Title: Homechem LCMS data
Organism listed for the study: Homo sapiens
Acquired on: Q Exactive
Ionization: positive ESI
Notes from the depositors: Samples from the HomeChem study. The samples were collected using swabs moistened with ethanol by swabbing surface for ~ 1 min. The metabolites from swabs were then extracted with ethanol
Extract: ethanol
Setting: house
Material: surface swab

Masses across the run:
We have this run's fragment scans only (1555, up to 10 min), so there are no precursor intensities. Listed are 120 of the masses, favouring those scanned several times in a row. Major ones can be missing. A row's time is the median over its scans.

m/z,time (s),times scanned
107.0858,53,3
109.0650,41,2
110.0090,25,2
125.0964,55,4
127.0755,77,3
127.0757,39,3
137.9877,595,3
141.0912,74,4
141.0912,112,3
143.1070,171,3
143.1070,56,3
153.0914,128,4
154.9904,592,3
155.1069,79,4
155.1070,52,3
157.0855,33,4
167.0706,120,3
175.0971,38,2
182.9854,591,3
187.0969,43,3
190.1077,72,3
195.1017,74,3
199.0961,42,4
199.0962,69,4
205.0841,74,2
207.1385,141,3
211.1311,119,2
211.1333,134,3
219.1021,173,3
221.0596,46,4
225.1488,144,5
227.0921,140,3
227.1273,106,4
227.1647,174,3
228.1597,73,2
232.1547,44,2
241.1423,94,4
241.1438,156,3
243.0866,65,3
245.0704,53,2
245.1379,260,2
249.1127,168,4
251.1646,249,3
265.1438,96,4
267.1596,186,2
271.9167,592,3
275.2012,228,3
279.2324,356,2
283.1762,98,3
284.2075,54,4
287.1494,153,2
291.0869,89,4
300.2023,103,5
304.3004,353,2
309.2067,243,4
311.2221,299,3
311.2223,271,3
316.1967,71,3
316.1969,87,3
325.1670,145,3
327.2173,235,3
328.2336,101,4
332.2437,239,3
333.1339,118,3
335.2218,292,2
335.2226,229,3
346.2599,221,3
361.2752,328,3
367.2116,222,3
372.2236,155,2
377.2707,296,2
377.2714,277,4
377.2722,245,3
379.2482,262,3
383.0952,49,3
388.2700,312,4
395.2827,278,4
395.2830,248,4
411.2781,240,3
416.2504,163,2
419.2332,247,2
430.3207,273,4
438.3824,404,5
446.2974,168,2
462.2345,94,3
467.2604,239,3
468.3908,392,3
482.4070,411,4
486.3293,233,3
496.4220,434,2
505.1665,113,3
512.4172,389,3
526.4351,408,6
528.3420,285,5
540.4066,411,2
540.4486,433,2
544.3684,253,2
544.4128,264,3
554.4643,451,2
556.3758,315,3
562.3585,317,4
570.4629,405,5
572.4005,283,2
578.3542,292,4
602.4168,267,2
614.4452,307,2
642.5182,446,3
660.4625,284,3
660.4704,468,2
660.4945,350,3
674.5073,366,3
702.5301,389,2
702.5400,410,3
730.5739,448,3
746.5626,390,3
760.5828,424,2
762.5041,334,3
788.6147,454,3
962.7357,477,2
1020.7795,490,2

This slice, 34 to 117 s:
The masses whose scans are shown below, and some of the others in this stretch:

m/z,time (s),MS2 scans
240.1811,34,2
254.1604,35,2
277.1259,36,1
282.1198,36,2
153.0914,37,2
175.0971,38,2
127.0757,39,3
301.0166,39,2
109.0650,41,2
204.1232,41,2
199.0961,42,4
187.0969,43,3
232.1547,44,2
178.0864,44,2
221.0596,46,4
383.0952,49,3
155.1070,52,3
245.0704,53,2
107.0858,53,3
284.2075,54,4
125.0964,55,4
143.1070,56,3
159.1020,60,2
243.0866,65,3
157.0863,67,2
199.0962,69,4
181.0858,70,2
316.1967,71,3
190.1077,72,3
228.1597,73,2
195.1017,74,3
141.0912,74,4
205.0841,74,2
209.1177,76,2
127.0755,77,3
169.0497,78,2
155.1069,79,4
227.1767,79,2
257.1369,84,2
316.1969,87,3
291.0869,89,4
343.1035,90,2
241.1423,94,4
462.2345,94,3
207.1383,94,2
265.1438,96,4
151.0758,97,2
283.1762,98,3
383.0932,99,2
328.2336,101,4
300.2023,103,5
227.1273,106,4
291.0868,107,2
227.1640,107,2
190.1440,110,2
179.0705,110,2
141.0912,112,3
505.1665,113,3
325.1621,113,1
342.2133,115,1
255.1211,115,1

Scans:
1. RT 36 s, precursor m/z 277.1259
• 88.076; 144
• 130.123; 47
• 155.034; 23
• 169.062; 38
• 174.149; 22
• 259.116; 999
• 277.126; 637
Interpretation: Precursor loses H2O to 259.116. By mass alone: 88.076 C4H10NO+. No confident formula. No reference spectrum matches.

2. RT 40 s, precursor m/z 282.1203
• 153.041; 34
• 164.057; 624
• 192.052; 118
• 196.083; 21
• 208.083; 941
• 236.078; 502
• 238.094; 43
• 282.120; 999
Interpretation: Likely formula C11H15N5O4 ([M+H]+, ion C11H16N5O4+). Likely class: Imidazopyrimidines.
Fragment ions:
  282.120 C11H16N5O4+ precursor
  238.094 C9H12N5O3+ (C2H4O lost)
  236.078 C9H10N5O3+ (C2H6O lost)
  208.083 C8H10N5O2+ (C3H6O2 lost)
  192.052 C7H6N5O2+ (C4H10O2 lost)
  164.057 C6H6N5O+ (C5H10O3 lost)

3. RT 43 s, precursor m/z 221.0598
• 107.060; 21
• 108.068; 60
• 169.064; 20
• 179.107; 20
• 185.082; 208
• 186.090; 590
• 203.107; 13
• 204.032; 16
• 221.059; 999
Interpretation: Likely formula C10H9ClN4 ([M+H]+, ion C10H10ClN4+).
Possible structures for C10H9ClN4 [M+H]+ (probability):
  4-N-(6-chloropyridazin-3-yl)benzene-1,4-diamine, Nc1ccc(Nc2ccc(Cl)nn2)cc1, p=29%
  4-N-(5-chloropyrimidin-2-yl)benzene-1,4-diamine, Nc1ccc(Nc2ncc(Cl)cn2)cc1, p=4%
  Nc1ccc(Nc2nccc(Cl)n2)cc1 (in silico), p=3%
  not listed, p=64%
Fragment ions:
  221.059 C10H10ClN4+ precursor
  186.090 C10H10N4+•
  185.082 C10H9N4+ (HCl lost)
  108.068 C6H8N2+•

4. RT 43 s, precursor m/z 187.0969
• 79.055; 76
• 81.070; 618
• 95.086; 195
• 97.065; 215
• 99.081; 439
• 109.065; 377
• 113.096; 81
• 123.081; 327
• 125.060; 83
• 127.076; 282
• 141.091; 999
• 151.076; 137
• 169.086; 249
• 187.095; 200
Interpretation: Composition C9H15O4+; not identified further.
Fragment ions:
  187.095 C9H15O4+ precursor
  169.086 C9H13O3+ (H2O lost)
  151.076 C9H11O2+ (2 H2O lost)
  141.091 C8H13O2+ (CH2O2 lost)
  127.076 C7H11O2+ (C2H4O2 lost)
  125.060 C7H9O2+ (C2H6O2 lost)
  123.081 C8H11O+ (CH2O2 + H2O lost)
  113.096 C7H13O+ (C2H2O3 lost)
  109.065 C7H9O+ (C2H6O3 lost)
  99.081 C6H11O+ (C3H4O3 lost)
  97.065 C6H9O+ (C3H6O3 lost)
  95.086 C7H11+ (C2H4O4 lost)
  81.070 C6H9+ (C3H6O4 lost)
  79.055 C6H7+ (C3H8O4 lost)

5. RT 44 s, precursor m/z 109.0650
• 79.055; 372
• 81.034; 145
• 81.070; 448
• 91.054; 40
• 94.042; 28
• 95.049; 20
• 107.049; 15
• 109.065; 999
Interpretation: Composition C7H9O+; not identified further.
Fragment ions:
  109.065 C7H9O+ precursor
  95.049 C6H7O+ (CH2 lost)
  91.054 C7H7+ (H2O lost)
  81.070 C6H9+ (CO lost)
  81.034 C5H5O+ (C2H4 lost)
  79.055 C6H7+ (CH2O lost)

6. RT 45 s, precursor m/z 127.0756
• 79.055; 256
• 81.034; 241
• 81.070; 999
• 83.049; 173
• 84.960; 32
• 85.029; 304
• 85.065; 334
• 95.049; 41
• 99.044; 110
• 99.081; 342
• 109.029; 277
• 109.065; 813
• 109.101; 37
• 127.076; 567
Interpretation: Composition C7H11O2+; not identified further.
Fragment ions:
  127.076 C7H11O2+ precursor
  109.065 C7H9O+ (H2O lost)
  99.081 C6H11O+ (CO lost)
  99.044 C5H7O2+ (C2H4 lost)
  95.049 C6H7O+ (CH4O lost)
  85.065 C5H9O+ (C2H2O lost)
  85.029 C4H5O2+ (C3H6 lost)
  83.049 C5H7O+ (C2H4O lost)
  81.070 C6H9+ (CH2O2 lost)
  81.034 C5H5O+ (C2H6O lost)
  79.055 C6H7+ (CH4O2 lost)

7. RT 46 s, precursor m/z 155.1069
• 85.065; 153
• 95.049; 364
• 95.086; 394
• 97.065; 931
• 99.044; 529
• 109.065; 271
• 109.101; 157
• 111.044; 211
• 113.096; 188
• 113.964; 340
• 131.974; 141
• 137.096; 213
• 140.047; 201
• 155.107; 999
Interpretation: Composition C9H15O2+; not identified further.
Fragment ions:
  155.107 C9H15O2+ precursor
  137.096 C9H13O+ (H2O lost)
  113.096 C7H13O+ (C2H2O lost)
  111.044 C6H7O2+ (C3H8 lost)
  109.101 C8H13+ (CH2O2 lost)
  109.065 C7H9O+ (C2H6O lost)
  99.044 C5H7O2+ (C4H8 lost)
  97.065 C6H9O+ (C3H6O lost)
  95.086 C7H11+ (C2H4O2 lost)
  95.049 C6H7O+ (C3H8O lost)
  85.065 C5H9O+ (C4H6O lost)

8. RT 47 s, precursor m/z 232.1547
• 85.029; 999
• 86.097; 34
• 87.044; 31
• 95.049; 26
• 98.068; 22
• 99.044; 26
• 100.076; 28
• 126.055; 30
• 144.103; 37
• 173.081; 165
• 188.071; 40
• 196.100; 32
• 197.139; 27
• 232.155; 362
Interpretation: CAR 4:0, C11H21NO4, [M+H]+; acylcarnitine by its class-specific fragments. The spectrum gives chain length, not branching or attachment site.
Fragment ions:
  232.155 C11H22NO4+ precursor
  173.081 C8H13O4+ (C3H9N lost)
  85.029 C4H5O2+ (C7H17NO2 lost)

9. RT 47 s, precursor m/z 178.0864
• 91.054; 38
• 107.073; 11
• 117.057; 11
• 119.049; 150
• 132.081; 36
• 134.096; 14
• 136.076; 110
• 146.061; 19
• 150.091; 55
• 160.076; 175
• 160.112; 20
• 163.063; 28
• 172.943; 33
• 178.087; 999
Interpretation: Likely formula C10H11NO2 ([M+H]+, ion C10H12NO2+).
Possible structures for C10H11NO2 [M+H]+ (probability):
  5-Hydroxytryptophol, OCCc1c[nH]c2ccc(O)cc12, p=14%
  not listed, p=86%
Fragment ions:
  178.087 C10H12NO2+ precursor
  163.063 C9H9NO2+•
  160.076 C10H10NO+ (H2O lost)
  150.091 C9H12NO+ (CO lost)
  146.061 C9H8NO+ (CH4O lost)
  136.076 C8H10NO+ (C2H2O lost)
  134.096 C9H12N+ (CO2 lost)
  132.081 C9H10N+ (CH2O2 lost)
  119.049 C8H7O+ (C2H5NO lost)
  91.054 C7H7+ (C3H5NO2 lost)

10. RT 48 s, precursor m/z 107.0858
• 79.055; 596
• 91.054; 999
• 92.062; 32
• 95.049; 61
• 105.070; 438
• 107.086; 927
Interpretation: Composition C8H11+; not identified further.
Fragment ions:
  107.086 C8H11+ precursor
  91.054 C7H7+ (CH4 lost)
  79.055 C6H7+ (C2H4 lost)

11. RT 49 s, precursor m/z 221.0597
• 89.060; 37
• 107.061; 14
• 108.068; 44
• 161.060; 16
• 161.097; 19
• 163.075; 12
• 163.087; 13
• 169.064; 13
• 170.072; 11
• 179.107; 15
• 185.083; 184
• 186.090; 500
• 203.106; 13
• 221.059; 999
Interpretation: Likely formula C10H9ClN4 ([M+H]+, ion C10H10ClN4+).
Possible structures for C10H9ClN4 [M+H]+ (probability):
  4-N-(6-chloropyridazin-3-yl)benzene-1,4-diamine, Nc1ccc(Nc2ccc(Cl)nn2)cc1, p=29%
  4-N-(5-chloropyrimidin-2-yl)benzene-1,4-diamine, Nc1ccc(Nc2ncc(Cl)cn2)cc1, p=4%
  Nc1ccc(Nc2nccc(Cl)n2)cc1 (in silico), p=3%
  not listed, p=64%
Fragment ions:
  221.059 C10H10ClN4+ precursor
  186.090 C10H10N4+•
  185.083 C10H9N4+ (HCl lost)

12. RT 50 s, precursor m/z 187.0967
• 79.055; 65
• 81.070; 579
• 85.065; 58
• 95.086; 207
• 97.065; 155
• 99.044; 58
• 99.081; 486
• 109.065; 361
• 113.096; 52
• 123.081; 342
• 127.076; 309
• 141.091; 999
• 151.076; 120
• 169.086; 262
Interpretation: Likely formula C9H14O4 ([M+H]+, ion C9H15O4+).
Fragment ions:
  169.086 C9H13O3+ (H2O lost)
  151.076 C9H11O2+ (2 H2O lost)
  141.091 C8H13O2+ (CH2O2 lost)
  127.076 C7H11O2+ (C2H4O2 lost)
  123.081 C8H11O+ (CH2O2 + H2O lost)
  113.096 C7H13O+ (C2H2O3 lost)
  109.065 C7H9O+ (C2H6O3 lost)
  99.081 C6H11O+ (C3H4O3 lost)
  99.044 C5H7O2+ (C4H8O2 lost)
  97.065 C6H9O+ (C3H6O3 lost)
  95.086 C7H11+ (C2H4O4 lost)
  85.065 C5H9O+ (C4H6O3 lost)
  81.070 C6H9+ (C3H6O4 lost)
  79.055 C6H7+ (C3H8O4 lost)

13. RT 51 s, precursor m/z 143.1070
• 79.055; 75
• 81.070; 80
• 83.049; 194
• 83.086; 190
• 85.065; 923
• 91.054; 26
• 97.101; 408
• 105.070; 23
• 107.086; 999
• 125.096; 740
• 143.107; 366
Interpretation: Likely formula C8H14O2 ([M+H]+, ion C8H15O2+).
Fragment ions:
  143.107 C8H15O2+ precursor
  125.096 C8H13O+ (H2O lost)
  107.086 C8H11+ (2 H2O lost)
  97.101 C7H13+ (CH2O2 lost)
  85.065 C5H9O+ (C3H6O lost)
  83.086 C6H11+ (C2H4O2 lost)
  83.049 C5H7O+ (C3H8O lost)
  81.070 C6H9+ (C2H6O2 lost)
  79.055 C6H7+

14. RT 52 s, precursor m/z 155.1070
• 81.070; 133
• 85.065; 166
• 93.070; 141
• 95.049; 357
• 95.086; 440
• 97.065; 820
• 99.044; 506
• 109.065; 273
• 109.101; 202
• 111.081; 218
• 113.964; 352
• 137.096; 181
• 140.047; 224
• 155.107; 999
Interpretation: Likely formula C9H14O2 ([M+H]+, ion C9H15O2+).
Fragment ions:
  155.107 C9H15O2+ precursor
  137.096 C9H13O+ (H2O lost)
  111.081 C7H11O+ (C2H4O lost)
  109.101 C8H13+ (CH2O2 lost)
  109.065 C7H9O+ (C2H6O lost)
  99.044 C5H7O2+ (C4H8 lost)
  97.065 C6H9O+ (C3H6O lost)
  95.086 C7H11+ (C2H4O2 lost)
  95.049 C6H7O+ (C3H8O lost)
  93.070 C7H9+ (C2H6O2 lost)
  85.065 C5H9O+ (C4H6O lost)
  81.070 C6H9+ (C3H6O2 lost)

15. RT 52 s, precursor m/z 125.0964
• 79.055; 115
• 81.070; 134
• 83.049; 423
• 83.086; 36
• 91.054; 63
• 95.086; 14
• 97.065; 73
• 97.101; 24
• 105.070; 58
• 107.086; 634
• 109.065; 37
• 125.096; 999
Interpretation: Comes out with scan 13, and the two masses fit one molecule, C8H14O2, as [M+H]+ there and [M+H-H2O]+ here. That would make the ion C8H13O+.
Fragment ions:
  125.096 C8H13O+ precursor
  109.065 C7H9O+ (CH4 lost)
  107.086 C8H11+ (H2O lost)
  97.065 C6H9O+ (C2H4 lost)
  91.054 C7H7+
  83.086 C6H11+ (C2H2O lost)
  83.049 C5H7O+ (C3H6 lost)
  81.070 C6H9+ (C2H4O lost)
  79.055 C6H7+ (C2H6O lost)

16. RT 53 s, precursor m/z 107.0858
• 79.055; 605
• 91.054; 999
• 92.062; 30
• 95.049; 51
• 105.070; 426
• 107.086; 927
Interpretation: Elutes with scan 13, and together they fit one molecule, C8H14O2, as [M+H]+ there and [M+H-2H2O]+ here. The ion is then C8H11+.
Fragment ions:
  107.086 C8H11+ precursor
  91.054 C7H7+ (CH4 lost)
  79.055 C6H7+ (C2H4 lost)

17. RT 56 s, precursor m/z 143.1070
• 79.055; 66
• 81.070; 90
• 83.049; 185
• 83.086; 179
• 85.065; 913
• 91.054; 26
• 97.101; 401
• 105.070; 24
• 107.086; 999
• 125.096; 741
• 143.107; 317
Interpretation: Likely formula C8H14O2 ([M+H]+, ion C8H15O2+).
Fragment ions:
  143.107 C8H15O2+ precursor
  125.096 C8H13O+ (H2O lost)
  107.086 C8H11+ (2 H2O lost)
  97.101 C7H13+ (CH2O2 lost)
  85.065 C5H9O+ (C3H6O lost)
  83.086 C6H11+ (C2H4O2 lost)
  83.049 C5H7O+ (C3H8O lost)
  81.070 C6H9+ (C2H6O2 lost)
  79.055 C6H7+

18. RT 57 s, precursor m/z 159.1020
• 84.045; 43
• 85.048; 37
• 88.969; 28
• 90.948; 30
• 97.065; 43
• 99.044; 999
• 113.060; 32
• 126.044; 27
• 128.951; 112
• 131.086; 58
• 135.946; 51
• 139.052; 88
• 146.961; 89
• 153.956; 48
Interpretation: Likely formula C8H14O3 ([M+H]+, ion C8H15O3+).
Possible structures for C8H14O3 [M+H]+ (probability):
  Propyl levulinate, CCCOC(=O)CCC(C)=O, p=20%
  CC(=O)CCC(=O)CC(C)O (in silico), p=3%
  not listed, p=77%
Fragment ions:
  99.044 C5H7O2+ (C3H8O lost)
  97.065 C6H9O+ (C2H6O2 lost)

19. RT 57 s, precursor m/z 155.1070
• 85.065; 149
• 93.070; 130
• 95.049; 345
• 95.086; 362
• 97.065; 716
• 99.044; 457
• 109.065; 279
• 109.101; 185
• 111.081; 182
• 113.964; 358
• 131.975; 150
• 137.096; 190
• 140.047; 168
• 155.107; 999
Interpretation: Likely formula C9H14O2 ([M+H]+, ion C9H15O2+).
Fragment ions:
  155.107 C9H15O2+ precursor
  137.096 C9H13O+ (H2O lost)
  111.081 C7H11O+ (C2H4O lost)
  109.101 C8H13+ (CH2O2 lost)
  109.065 C7H9O+ (C2H6O lost)
  99.044 C5H7O2+ (C4H8 lost)
  97.065 C6H9O+ (C3H6O lost)
  95.086 C7H11+ (C2H4O2 lost)
  95.049 C6H7O+ (C3H8O lost)
  93.070 C7H9+ (C2H6O2 lost)
  85.065 C5H9O+ (C4H6O lost)

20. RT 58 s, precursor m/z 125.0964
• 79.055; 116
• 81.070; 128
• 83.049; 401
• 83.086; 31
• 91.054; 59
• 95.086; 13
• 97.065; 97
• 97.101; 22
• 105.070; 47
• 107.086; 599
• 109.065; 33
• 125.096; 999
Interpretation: Elutes with scan 13, and the two masses fit one molecule, C8H14O2, as [M+H]+ there and [M+H-H2O]+ here. That would make the ion C8H13O+.
Fragment ions:
  125.096 C8H13O+ precursor
  109.065 C7H9O+ (CH4 lost)
  107.086 C8H11+ (H2O lost)
  97.065 C6H9O+ (C2H4 lost)
  91.054 C7H7+
  83.086 C6H11+ (C2H2O lost)
  83.049 C5H7O+ (C3H6 lost)
  81.070 C6H9+ (C2H4O lost)
  79.055 C6H7+ (C2H6O lost)

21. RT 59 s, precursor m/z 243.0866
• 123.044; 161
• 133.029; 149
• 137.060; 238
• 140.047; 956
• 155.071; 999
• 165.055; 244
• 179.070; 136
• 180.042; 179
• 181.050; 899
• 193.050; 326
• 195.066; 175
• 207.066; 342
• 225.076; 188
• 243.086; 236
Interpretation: Likely formula C11H14O6 ([M+H]+, ion C11H15O6+). Likely class: Organooxygen compounds.
Possible structures for C11H14O6 [M+H]+ (probability):
  2,3-dihydroxy-1-(4-hydroxy-3,5-dimethoxyphenyl)propan-1-one, COc1cc(C(=O)C(O)CO)cc(OC)c1O, p=48%
  methyl 2-hydroxy-2-(4-hydroxy-3,5-dimethoxyphenyl)acetate, COC(=O)C(O)c1cc(OC)c(O)c(OC)c1, p=4%
  not listed, p=48%
Fragment ions:
  243.086 C11H15O6+ precursor
  225.076 C11H13O5+ (H2O lost)
  207.066 C11H11O4+ (2 H2O lost)
  195.066 C10H11O4+ (CH4O2 lost)
  193.050 C10H9O4+
  181.050 C9H9O4+ (C2H6O2 lost)
  180.042 C9H8O4+•
  179.070 C10H11O3+ (CH2O2 + H2O lost)
  165.055 C9H9O3+ (C2H6O3 lost)
  155.071 C8H11O3+ (C3H4O3 lost)
  140.047 C7H8O3+•
  137.060 C8H9O2+ (C3H6O4 lost)
  133.029 C8H5O2+
  123.044 C7H7O2+ (C4H8O4 lost)

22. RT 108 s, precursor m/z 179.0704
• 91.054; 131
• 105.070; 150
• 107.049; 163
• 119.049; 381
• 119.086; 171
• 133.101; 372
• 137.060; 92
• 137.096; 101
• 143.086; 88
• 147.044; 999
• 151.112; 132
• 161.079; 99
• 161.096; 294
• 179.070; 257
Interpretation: [M+H]+ of C10H10O3; a weak lead is Methyl 4-hydroxycinnamate, COC(=O)C=Cc1ccc(O)cc1 or something close to it.
Possible structures for C10H10O3 [M+H]+ (probability):
  Methyl 4-hydroxycinnamate, COC(=O)C=Cc1ccc(O)cc1, p=34%
  Coniferyl aldehyde, COc1cc(C=CC=O)ccc1O, p=7%
  not listed, p=59%
Fragment ions:
  179.070 C10H11O3+ precursor
  147.044 C9H7O2+ (CH4O lost)
  137.060 C8H9O2+ (C2H2O lost)
  119.049 C8H7O+ (C2H4O2 lost)
  107.049 C7H7O+ (C3H4O2 lost)
  105.070 C8H9+ (C2H2O3 lost)
  91.054 C7H7+ (C3H4O3 lost)

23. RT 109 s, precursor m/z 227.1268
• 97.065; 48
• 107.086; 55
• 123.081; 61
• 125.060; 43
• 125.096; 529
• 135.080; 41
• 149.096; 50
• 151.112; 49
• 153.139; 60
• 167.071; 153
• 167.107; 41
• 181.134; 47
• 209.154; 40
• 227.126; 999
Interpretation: By mass alone: 167.071 C9H11O3+, 153.139 C9H17N2+, 151.112 C10H15O+, 149.096 C10H13O+, 135.080 C9H11O+, 125.096 C8H13O+, 125.060 C7H9O2+, 123.081 C8H11O+, 107.086 C8H11+, 97.065 C6H9O+. No confident formula. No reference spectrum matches.

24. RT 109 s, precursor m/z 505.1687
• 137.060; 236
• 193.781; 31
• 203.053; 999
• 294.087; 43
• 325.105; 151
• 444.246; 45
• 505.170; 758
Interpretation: [M+Na]+ of C23H30O11; a weak lead is Hovetrichoside A, COc1cc(C(CO)C(OC2OC(CO)C(O)C(O)C2O)c2ccc(O)c(OC)c2)ccc1O or something close to it. Likely class: Stilbenes.
Fragment ions:
  505.170 C23H30NaO11+ precursor
  325.105 C17H18NaO5+ (C6H12O6 lost)
  203.053 C6H12NaO6+
  137.060 C8H9O2+

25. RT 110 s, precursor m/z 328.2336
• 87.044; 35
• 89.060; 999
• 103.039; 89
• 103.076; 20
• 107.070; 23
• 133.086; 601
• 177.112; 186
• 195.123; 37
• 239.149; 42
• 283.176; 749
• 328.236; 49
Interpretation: Tentatively CCOCCOCCOCCOCCOCCOCCO (C14H30O7, [M+NH4]+). Likely class: Organooxygen compounds.
Possible structures for C14H30O7 [M+NH4]+ (probability):
  CCOCCOCCOCCOCCOCCOCCO, p=63%
  not listed, p=37%
Fragment ions:
  328.236 C14H34NO7+ precursor
  283.176 C12H27O7+ (C2H7N lost)
  239.149 C10H23O6+ (C4H11NO lost)
  177.112 C8H17O4+
  133.086 C6H13O3+
  103.039 C4H7O3+
  89.060 C4H9O2+

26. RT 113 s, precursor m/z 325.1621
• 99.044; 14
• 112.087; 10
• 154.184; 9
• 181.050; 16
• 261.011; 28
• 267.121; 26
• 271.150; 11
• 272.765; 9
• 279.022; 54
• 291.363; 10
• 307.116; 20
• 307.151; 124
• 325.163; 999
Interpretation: Likely formula C15H26O6 ([M+Na]+, ion C15H26NaO6+).

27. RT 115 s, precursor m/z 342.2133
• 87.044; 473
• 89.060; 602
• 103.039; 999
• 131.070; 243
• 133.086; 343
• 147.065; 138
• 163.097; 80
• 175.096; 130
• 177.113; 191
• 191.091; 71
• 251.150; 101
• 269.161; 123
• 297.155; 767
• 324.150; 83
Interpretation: [M+NH4]+ of C14H28O8; a weak lead is CCOC(=O)COCCOCCOCCOCCOCCO or something close to it.
Possible structures for C14H28O8 [M+NH4]+ (probability):
  CCOC(=O)COCCOCCOCCOCCOCCO, p=42%
  not listed, p=58%
Fragment ions:
  297.155 C12H25O8+ (C2H7N lost)
  251.150 C11H23O6+ (C3H9NO2 lost)
  177.113 C8H17O4+ (C6H15NO4 lost)
  175.096 C8H15O4+
  163.097 C7H15O4+ (C7H17NO4 lost)
  147.065 C6H11O4+
  133.086 C6H13O3+
  131.070 C6H11O3+
  103.039 C4H7O3+
  89.060 C4H9O2+
  87.044 C4H7O2+

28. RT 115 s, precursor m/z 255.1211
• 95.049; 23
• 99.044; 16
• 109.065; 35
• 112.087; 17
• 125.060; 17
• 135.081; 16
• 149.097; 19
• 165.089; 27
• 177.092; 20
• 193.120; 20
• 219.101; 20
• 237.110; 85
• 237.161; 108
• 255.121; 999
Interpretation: Likely formula C11H20O5 ([M+Na]+, ion C11H20NaO5+). This scan alone may not settle the call.
Fragment ions:
  255.121 C11H20NaO5+ precursor
  237.110 C11H18NaO4+ (H2O lost)
  193.120 C10H18NaO2+ (CH2O3 lost)
  177.092 C11H13O2+
  165.089 C8H14NaO2+ (C3H6O3 lost)
  149.097 C10H13O+
  135.081 C9H11O+
  125.060 C7H9O2+
  109.065 C7H9O+
  99.044 C5H7O2+ (C6H13NaO3 lost)
  95.049 C6H7O+

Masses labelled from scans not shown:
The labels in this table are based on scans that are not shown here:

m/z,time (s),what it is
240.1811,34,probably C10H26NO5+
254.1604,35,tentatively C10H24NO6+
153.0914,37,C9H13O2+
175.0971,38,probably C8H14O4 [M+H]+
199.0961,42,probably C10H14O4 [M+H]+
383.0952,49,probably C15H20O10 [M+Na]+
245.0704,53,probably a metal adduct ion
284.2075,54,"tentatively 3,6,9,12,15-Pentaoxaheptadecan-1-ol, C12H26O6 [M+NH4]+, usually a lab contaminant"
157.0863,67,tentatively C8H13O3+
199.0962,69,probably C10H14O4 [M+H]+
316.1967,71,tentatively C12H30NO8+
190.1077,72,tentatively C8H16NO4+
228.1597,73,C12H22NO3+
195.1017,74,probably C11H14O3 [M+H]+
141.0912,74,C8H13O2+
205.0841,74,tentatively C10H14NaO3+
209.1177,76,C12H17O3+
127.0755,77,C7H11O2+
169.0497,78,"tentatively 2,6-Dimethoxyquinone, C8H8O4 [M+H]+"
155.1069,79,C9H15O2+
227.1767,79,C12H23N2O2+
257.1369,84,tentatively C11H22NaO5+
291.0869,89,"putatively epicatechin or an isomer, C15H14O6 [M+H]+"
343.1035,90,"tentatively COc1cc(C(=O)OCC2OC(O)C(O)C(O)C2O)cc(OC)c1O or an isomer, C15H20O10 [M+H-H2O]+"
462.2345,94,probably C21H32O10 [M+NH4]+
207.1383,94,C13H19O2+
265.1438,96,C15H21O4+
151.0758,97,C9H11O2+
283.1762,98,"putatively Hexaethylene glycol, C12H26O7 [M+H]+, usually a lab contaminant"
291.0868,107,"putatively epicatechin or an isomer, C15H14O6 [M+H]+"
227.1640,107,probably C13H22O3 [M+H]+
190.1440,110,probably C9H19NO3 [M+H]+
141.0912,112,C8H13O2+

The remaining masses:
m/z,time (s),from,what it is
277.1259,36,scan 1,unknown
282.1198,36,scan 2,probably C11H15N5O4 [M+H]+
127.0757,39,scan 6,C7H11O2+
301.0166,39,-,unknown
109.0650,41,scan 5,C7H9O+
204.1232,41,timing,probably [M+NH4]+ of the molecule that gives 187.0969 (C9H14O4)
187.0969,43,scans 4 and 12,probably C9H14O4 [M+H]+
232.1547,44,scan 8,"CAR 4:0, C11H21NO4 [M+H]+"
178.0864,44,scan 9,probably C10H11NO2 [M+H]+
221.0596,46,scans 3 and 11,probably C10H9ClN4 [M+H]+
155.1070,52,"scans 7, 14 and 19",probably C9H14O2 [M+H]+
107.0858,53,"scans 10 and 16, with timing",probably [M+H-2H2O]+ of the molecule that gives 143.1070 (C8H14O2)
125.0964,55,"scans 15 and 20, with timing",probably [M+H-H2O]+ of the molecule that gives 143.1070 (C8H14O2)
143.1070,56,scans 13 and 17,probably C8H14O2 [M+H]+
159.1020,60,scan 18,probably C8H14O3 [M+H]+
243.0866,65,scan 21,probably C11H14O6 [M+H]+
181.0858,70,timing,probably [M+H-H2O]+ of the molecule that gives 199.0962 (C10H14O4)
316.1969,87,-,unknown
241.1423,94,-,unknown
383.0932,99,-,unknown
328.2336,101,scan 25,"tentatively CCOCCOCCOCCOCCOCCOCCO, C14H30O7 [M+NH4]+, usually a lab contaminant"
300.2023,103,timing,"probably [M+NH4]+ of the molecule that gives 283.1762 (putatively Hexaethylene glycol), usually a lab contaminant"
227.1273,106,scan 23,unknown
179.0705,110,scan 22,"tentatively Methyl 4-hydroxycinnamate or an isomer, C10H10O3 [M+H]+"
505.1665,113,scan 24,"tentatively Hovetrichoside A or an isomer, C23H30O11 [M+Na]+"
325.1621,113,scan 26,probably C15H26O6 [M+Na]+
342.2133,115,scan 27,"tentatively CCOC(=O)COCCOCCOCCOCCOCCO or an isomer, C14H28O8 [M+NH4]+, usually a lab contaminant"
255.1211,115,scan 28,probably C11H20O5 [M+Na]+

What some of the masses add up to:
- At 43 s, 2 masses probably come from one molecule, C9H14O4: 187.0969 [M+H]+ and 204.1232 [M+NH4]+.
- At 56 s, 3 masses probably come from one molecule, C8H14O2: 143.1070 [M+H]+, 125.0964 [M+H-H2O]+ and 107.0858 [M+H-2H2O]+.
- At 69 s, 2 masses probably come from one molecule, C10H14O4: 199.0962 [M+H]+ and 181.0858 [M+H-H2O]+.
- At 98 s, 2 masses probably come from one molecule, putatively Hexaethylene glycol (C12H26O7), usually a lab contaminant: 283.1762 [M+H]+ and 300.2023 [M+NH4]+.